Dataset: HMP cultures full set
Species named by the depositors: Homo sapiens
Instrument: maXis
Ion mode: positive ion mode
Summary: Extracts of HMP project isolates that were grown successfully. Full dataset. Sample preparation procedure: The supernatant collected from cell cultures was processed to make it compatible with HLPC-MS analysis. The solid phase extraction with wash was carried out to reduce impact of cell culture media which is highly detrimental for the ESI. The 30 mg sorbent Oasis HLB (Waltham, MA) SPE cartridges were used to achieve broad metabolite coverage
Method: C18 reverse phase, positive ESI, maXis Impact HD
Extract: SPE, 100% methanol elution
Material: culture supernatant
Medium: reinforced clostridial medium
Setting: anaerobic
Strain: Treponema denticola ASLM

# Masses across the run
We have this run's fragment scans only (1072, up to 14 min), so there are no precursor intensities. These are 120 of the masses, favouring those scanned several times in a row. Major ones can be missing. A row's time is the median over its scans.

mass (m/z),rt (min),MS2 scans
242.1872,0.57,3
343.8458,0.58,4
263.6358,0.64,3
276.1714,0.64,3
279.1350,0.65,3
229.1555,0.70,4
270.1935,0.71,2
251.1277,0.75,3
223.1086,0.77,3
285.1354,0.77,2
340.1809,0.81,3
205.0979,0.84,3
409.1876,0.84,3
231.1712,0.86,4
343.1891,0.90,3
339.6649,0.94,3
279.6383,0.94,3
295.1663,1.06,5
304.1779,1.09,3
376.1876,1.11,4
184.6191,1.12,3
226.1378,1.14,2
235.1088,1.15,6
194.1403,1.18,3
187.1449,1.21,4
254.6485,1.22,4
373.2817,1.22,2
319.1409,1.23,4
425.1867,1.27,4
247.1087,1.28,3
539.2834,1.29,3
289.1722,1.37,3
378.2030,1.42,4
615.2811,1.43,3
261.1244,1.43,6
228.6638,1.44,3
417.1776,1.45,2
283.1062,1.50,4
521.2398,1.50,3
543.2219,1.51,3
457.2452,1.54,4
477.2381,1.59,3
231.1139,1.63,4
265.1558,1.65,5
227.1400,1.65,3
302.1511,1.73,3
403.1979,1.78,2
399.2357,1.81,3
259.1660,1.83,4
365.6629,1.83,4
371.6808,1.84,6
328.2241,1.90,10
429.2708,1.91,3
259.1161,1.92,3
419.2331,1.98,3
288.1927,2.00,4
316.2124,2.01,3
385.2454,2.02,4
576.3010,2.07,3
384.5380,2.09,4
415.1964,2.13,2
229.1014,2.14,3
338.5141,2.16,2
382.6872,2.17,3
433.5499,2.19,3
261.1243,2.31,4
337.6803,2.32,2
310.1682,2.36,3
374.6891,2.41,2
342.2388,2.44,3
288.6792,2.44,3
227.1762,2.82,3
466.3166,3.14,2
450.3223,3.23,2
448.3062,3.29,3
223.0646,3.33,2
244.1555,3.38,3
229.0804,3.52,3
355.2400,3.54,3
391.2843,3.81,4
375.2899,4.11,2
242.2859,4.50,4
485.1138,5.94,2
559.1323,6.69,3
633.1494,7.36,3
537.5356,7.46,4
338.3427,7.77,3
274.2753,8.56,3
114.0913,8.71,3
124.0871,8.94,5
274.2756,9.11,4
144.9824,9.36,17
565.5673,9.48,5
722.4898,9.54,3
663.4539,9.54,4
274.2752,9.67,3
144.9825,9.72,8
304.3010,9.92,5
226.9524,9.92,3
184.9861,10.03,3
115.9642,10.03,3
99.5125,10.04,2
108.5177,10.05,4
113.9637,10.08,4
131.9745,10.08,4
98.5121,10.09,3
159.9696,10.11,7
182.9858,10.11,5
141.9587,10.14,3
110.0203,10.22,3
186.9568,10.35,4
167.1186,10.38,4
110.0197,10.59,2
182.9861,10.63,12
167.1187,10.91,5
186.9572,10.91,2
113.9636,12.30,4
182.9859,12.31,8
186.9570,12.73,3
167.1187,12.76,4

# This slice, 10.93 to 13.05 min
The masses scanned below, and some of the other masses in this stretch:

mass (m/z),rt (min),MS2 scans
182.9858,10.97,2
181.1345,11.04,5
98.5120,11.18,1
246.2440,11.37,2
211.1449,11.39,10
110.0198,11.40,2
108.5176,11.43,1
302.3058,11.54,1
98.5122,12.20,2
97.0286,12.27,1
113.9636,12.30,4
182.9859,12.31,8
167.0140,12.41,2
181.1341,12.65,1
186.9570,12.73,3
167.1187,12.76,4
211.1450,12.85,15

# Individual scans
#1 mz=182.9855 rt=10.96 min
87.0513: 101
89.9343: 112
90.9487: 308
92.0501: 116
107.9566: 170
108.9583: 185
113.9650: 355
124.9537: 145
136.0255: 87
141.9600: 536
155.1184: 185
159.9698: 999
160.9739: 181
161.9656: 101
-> Reads as inorganic or metal-containing ion. This scan alone may not settle the call. Estimated probability 0.78.

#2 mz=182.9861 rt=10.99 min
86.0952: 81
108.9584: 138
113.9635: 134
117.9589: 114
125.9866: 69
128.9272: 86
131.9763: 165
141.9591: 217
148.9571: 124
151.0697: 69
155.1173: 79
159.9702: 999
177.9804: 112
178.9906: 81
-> Reads as inorganic or metal-containing ion. This scan alone may not settle the call. Estimated probability 0.75.

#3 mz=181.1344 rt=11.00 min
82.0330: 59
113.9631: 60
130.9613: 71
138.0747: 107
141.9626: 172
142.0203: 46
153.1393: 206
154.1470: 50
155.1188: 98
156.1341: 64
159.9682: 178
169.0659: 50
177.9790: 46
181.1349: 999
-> Tentative composition C10H17N2O+. This scan alone may not settle the call.

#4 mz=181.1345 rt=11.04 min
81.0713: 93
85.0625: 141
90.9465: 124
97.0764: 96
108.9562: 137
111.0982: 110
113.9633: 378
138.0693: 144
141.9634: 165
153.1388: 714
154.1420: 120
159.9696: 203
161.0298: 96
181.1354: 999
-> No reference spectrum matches. No confident formula. Mass differences fit CO to 153.1388. Fragments with one fitting formula: 153.1388 C9H17N2+, 97.0764 C5H9N2+.

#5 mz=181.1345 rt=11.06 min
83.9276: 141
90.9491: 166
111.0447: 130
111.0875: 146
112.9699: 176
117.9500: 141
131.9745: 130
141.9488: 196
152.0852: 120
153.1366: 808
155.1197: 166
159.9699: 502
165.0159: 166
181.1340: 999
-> Tentative composition C10H17N2O+. This scan alone may not settle the call. Some main peaks are unassigned, so the spectrum may be mixed.

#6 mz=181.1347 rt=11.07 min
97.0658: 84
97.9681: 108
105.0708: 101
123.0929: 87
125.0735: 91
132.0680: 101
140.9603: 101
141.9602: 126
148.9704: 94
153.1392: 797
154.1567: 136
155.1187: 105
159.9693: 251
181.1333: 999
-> Tentative composition C10H17N2O+. This scan alone may not settle the call.

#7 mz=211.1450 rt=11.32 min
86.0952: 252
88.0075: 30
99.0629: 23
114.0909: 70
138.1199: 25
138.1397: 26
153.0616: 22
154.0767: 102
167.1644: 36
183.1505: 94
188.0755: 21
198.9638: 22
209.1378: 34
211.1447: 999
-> Tentative composition C11H19N2O2+. Estimated probability 0.76. Class: Carboxylic acids and derivatives.
Peaks:
  183.1505: C10H19N2O+
  114.0909: C6H12NO+
  86.0952: C5H12N+
Candidates for C11H18N2O2 [M+H]+, with the chance of each:
  Cyclo(proline-leucine), CC(C)CC1NC(=O)C2CCCN2C1=O, p=0.19
  something else, p=0.81

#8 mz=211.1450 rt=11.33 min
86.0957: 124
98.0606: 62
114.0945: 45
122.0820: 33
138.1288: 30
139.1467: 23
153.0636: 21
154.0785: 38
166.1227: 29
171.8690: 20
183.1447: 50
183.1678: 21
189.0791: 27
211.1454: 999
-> Tentatively Cyclo(proline-leucine), CC(C)CC1NC(=O)C2CCCN2C1=O or a related isomer (C11H18N2O2, [M+H]+).

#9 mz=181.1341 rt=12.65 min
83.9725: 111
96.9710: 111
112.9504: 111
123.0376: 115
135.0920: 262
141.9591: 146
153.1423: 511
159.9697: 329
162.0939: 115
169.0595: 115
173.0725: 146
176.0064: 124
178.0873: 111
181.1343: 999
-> Tentative composition C10H17N2O+. This scan alone may not settle the call.

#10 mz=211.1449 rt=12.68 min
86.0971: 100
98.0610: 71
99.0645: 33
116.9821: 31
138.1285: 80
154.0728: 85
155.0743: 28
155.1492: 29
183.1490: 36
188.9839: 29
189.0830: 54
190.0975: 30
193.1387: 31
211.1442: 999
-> Tentatively Cyclo(proline-leucine), CC(C)CC1NC(=O)C2CCCN2C1=O or a related isomer (C11H18N2O2, [M+H]+).

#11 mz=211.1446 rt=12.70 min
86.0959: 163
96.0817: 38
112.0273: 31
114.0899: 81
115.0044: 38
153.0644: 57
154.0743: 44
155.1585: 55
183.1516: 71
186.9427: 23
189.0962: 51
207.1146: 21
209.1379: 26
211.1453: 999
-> Tentatively Cyclo(proline-leucine), CC(C)CC1NC(=O)C2CCCN2C1=O or a related isomer (C11H18N2O2, [M+H]+).

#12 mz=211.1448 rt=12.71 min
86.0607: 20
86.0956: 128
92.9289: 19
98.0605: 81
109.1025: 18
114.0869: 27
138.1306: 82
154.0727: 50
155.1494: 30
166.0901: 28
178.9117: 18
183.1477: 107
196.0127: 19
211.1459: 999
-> Tentatively Cyclo(proline-leucine), CC(C)CC1NC(=O)C2CCCN2C1=O or a related isomer (C11H18N2O2, [M+H]+).

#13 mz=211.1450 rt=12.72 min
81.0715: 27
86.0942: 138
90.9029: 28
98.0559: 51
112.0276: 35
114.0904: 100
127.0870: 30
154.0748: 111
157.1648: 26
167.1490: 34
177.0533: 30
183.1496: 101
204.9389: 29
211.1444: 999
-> Composition C11H19N2O2+; not identified further.

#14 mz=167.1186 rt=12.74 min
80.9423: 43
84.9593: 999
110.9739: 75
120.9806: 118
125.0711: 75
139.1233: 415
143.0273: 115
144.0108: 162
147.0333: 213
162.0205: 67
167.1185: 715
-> Tentative composition C9H15N2O+. This scan alone may not settle the call. Some main peaks are unassigned, so the spectrum may be mixed.

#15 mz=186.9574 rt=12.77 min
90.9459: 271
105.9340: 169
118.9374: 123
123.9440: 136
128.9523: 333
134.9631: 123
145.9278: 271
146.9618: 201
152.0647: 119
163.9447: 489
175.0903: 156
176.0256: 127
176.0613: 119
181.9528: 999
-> Reads as inorganic or metal-containing ion. This scan alone may not settle the call. Estimated probability 0.71.

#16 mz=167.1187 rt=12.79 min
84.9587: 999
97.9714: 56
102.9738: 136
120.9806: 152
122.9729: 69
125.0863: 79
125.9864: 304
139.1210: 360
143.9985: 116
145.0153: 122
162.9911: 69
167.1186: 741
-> Tentative composition C9H15N2O+. This scan alone may not settle the call. Some main peaks are unassigned, so the spectrum may be mixed.

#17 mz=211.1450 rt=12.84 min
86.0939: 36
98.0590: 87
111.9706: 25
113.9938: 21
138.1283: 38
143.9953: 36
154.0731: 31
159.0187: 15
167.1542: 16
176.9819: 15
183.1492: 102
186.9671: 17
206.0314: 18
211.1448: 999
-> Tentatively Cyclo(proline-leucine), CC(C)CC1NC(=O)C2CCCN2C1=O or a related isomer (C11H18N2O2, [M+H]+). Estimated probability 0.60. Class: Carboxylic acids and derivatives.
Peaks:
  211.1448: C11H19N2O2+ (precursor)
  183.1492: C10H19N2O+
  167.1542: C10H19N2+
  154.0731: C7H10N2O2+•
  138.1283: C9H16N+
  98.0590: C5H8NO+
Candidates for C11H18N2O2 [M+H]+, with the chance of each:
  Cyclo(proline-leucine), CC(C)CC1NC(=O)C2CCCN2C1=O, p=0.39
  CCCCC1NC(=O)C2CCCN2C1=O, p=0.05
  something else, p=0.56

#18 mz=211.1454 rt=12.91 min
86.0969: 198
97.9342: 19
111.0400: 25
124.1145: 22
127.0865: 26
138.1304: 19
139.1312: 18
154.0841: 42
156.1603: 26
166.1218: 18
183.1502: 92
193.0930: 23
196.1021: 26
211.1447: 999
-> Tentative composition C11H19N2O2+. Estimated probability 0.76. Class: Carboxylic acids and derivatives.
Peaks:
  211.1447: C11H19N2O2+ (precursor)
  183.1502: C10H19N2O+
  166.1218: C10H16NO+
  127.0865: C6H11N2O+
  86.0969: C5H12N+
Candidates for C11H18N2O2 [M+H]+, with the chance of each:
  Cyclo(proline-leucine), CC(C)CC1NC(=O)C2CCCN2C1=O, p=0.13
  something else, p=0.87

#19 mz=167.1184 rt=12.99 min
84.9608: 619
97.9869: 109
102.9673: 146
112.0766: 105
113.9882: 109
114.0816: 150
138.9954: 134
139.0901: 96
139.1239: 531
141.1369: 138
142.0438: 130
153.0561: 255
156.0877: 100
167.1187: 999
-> Tentative composition C9H15N2O+. This scan alone may not settle the call. Some main peaks are unassigned, so the spectrum may be mixed.

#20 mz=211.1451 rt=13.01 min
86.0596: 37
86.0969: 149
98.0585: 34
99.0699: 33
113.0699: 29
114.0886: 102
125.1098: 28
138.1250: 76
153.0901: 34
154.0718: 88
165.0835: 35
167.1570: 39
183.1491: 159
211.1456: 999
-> Tentatively Cyclo(proline-leucine), CC(C)CC1NC(=O)C2CCCN2C1=O or a related isomer (C11H18N2O2, [M+H]+).

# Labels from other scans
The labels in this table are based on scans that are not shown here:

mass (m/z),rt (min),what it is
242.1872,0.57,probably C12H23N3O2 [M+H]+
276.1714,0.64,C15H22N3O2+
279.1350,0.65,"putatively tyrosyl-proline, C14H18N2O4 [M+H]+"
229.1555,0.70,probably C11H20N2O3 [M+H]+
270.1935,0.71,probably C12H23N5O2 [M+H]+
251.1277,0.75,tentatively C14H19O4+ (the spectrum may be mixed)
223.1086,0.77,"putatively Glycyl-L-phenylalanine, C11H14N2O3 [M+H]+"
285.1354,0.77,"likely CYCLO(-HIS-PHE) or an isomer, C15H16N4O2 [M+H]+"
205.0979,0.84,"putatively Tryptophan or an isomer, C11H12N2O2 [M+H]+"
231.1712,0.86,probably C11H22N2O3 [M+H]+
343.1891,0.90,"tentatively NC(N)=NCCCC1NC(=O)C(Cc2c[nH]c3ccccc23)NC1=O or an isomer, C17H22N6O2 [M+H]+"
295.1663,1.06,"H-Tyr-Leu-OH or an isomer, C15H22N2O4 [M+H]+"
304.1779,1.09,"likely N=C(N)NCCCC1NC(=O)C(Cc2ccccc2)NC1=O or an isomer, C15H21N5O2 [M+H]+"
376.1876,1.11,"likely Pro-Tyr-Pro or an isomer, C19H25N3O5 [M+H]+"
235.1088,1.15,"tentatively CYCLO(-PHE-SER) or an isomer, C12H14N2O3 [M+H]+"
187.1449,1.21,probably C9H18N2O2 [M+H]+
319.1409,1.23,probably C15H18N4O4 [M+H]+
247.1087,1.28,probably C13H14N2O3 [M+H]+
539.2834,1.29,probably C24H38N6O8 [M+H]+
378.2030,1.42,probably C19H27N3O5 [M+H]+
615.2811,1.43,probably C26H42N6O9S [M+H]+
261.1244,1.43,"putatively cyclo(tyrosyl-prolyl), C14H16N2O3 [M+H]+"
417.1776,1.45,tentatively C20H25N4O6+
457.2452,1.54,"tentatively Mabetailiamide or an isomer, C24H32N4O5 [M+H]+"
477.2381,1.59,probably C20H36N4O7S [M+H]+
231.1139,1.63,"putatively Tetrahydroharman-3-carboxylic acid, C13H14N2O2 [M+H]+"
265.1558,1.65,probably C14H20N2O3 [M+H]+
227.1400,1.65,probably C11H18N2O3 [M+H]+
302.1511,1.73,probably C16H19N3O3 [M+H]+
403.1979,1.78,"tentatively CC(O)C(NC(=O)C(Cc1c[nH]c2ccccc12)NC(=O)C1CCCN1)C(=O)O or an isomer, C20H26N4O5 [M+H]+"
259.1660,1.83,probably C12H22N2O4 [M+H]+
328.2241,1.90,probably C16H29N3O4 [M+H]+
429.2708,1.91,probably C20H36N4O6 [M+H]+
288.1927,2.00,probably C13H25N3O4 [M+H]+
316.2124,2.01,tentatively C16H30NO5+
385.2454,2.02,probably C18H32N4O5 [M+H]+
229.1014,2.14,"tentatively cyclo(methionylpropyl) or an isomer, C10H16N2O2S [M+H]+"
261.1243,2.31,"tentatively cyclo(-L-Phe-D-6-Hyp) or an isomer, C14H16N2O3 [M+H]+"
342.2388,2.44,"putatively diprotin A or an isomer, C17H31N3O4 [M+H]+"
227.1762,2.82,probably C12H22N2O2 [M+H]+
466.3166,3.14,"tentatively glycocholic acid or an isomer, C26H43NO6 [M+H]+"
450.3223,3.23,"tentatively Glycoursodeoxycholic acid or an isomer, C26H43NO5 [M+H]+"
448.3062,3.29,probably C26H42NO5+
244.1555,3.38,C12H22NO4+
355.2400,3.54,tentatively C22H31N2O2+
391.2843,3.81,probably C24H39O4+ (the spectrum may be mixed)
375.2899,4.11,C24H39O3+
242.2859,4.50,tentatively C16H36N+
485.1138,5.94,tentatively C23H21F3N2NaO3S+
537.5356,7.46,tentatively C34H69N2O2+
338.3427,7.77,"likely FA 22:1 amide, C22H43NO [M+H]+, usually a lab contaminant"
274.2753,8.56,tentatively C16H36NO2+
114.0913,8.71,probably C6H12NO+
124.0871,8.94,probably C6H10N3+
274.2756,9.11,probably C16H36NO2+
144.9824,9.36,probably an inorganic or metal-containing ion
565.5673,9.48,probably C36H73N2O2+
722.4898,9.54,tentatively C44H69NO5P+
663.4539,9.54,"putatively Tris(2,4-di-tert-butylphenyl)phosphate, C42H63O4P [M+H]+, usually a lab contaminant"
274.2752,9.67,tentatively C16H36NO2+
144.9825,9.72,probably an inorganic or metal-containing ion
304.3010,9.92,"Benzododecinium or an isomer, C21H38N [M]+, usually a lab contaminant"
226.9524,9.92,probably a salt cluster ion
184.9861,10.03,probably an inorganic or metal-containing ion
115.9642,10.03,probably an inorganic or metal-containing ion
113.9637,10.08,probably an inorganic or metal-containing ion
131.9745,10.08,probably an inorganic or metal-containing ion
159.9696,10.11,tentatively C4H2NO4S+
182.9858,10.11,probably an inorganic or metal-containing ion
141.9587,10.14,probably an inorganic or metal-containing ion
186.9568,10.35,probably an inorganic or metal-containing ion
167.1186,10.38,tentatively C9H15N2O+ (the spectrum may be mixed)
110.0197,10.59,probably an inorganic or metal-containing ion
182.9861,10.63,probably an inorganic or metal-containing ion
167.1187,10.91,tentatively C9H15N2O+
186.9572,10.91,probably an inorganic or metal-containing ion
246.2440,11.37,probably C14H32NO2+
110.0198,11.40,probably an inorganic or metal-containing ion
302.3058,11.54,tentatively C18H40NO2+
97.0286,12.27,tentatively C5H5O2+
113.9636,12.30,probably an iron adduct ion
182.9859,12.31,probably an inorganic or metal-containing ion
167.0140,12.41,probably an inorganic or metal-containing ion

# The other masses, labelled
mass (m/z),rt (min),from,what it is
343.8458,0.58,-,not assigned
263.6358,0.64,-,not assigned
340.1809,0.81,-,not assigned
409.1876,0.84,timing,probably [2M+H]+ of the molecule that gives 205.0979 (putatively Tryptophan or an isomer)
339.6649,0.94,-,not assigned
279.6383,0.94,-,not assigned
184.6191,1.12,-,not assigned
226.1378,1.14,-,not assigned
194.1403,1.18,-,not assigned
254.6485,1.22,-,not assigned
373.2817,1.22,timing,probably [2M+H]+ of the molecule that gives 187.1449 (C9H18N2O2)
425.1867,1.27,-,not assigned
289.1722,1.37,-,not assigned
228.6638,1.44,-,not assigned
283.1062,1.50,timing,probably [M+Na]+ of the molecule that gives 261.1244 (putatively cyclo(tyrosyl-prolyl))
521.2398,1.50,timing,probably [2M+H]+ of the molecule that gives 261.1244 (putatively cyclo(tyrosyl-prolyl))
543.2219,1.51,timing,probably [2M+Na]+ of the molecule that gives 261.1244 (putatively cyclo(tyrosyl-prolyl))
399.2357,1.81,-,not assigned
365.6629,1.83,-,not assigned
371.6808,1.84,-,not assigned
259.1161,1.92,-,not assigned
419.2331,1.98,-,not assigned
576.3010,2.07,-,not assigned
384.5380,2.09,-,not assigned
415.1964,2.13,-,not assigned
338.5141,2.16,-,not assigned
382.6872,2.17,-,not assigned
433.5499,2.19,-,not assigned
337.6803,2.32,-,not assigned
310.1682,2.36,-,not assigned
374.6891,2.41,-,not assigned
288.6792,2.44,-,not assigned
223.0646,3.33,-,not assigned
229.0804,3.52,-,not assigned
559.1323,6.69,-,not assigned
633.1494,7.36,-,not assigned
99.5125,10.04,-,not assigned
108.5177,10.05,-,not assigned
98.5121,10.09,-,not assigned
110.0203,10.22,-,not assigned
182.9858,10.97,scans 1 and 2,probably an inorganic or metal-containing ion
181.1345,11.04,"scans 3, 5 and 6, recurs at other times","tentatively C10H17N2O+ (perhaps background, or a peak's tail)"
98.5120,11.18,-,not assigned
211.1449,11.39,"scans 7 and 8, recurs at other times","tentatively Cyclo(proline-leucine) or an isomer, C11H18N2O2 [M+H]+ (perhaps background, or a peak's tail)"
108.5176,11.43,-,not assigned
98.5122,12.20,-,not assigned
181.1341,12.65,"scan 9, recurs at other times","tentatively C10H17N2O+ (perhaps background, or a peak's tail)"
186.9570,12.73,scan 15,probably an inorganic or metal-containing ion
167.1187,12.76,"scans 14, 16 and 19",tentatively C9H15N2O+ (the spectrum may be mixed)
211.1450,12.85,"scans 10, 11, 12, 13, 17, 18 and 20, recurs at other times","tentatively Cyclo(proline-leucine) or an isomer, C11H18N2O2 [M+H]+ (perhaps background, or a peak's tail)"

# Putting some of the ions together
- At 0.84 min, 2 masses probably come from one molecule, putatively Tryptophan or an isomer (C11H12N2O2): 205.0979 [M+H]+ and 409.1876 [2M+H]+.
- At 1.21 min, 2 masses probably come from one molecule, C9H18N2O2: 187.1449 [M+H]+ and 373.2817 [2M+H]+.
- At 1.43 min, 4 masses probably come from one molecule, putatively cyclo(tyrosyl-prolyl) (C14H16N2O3): 261.1244 [M+H]+, 283.1062 [M+Na]+, 521.2398 [2M+H]+ and 543.2219 [2M+Na]+.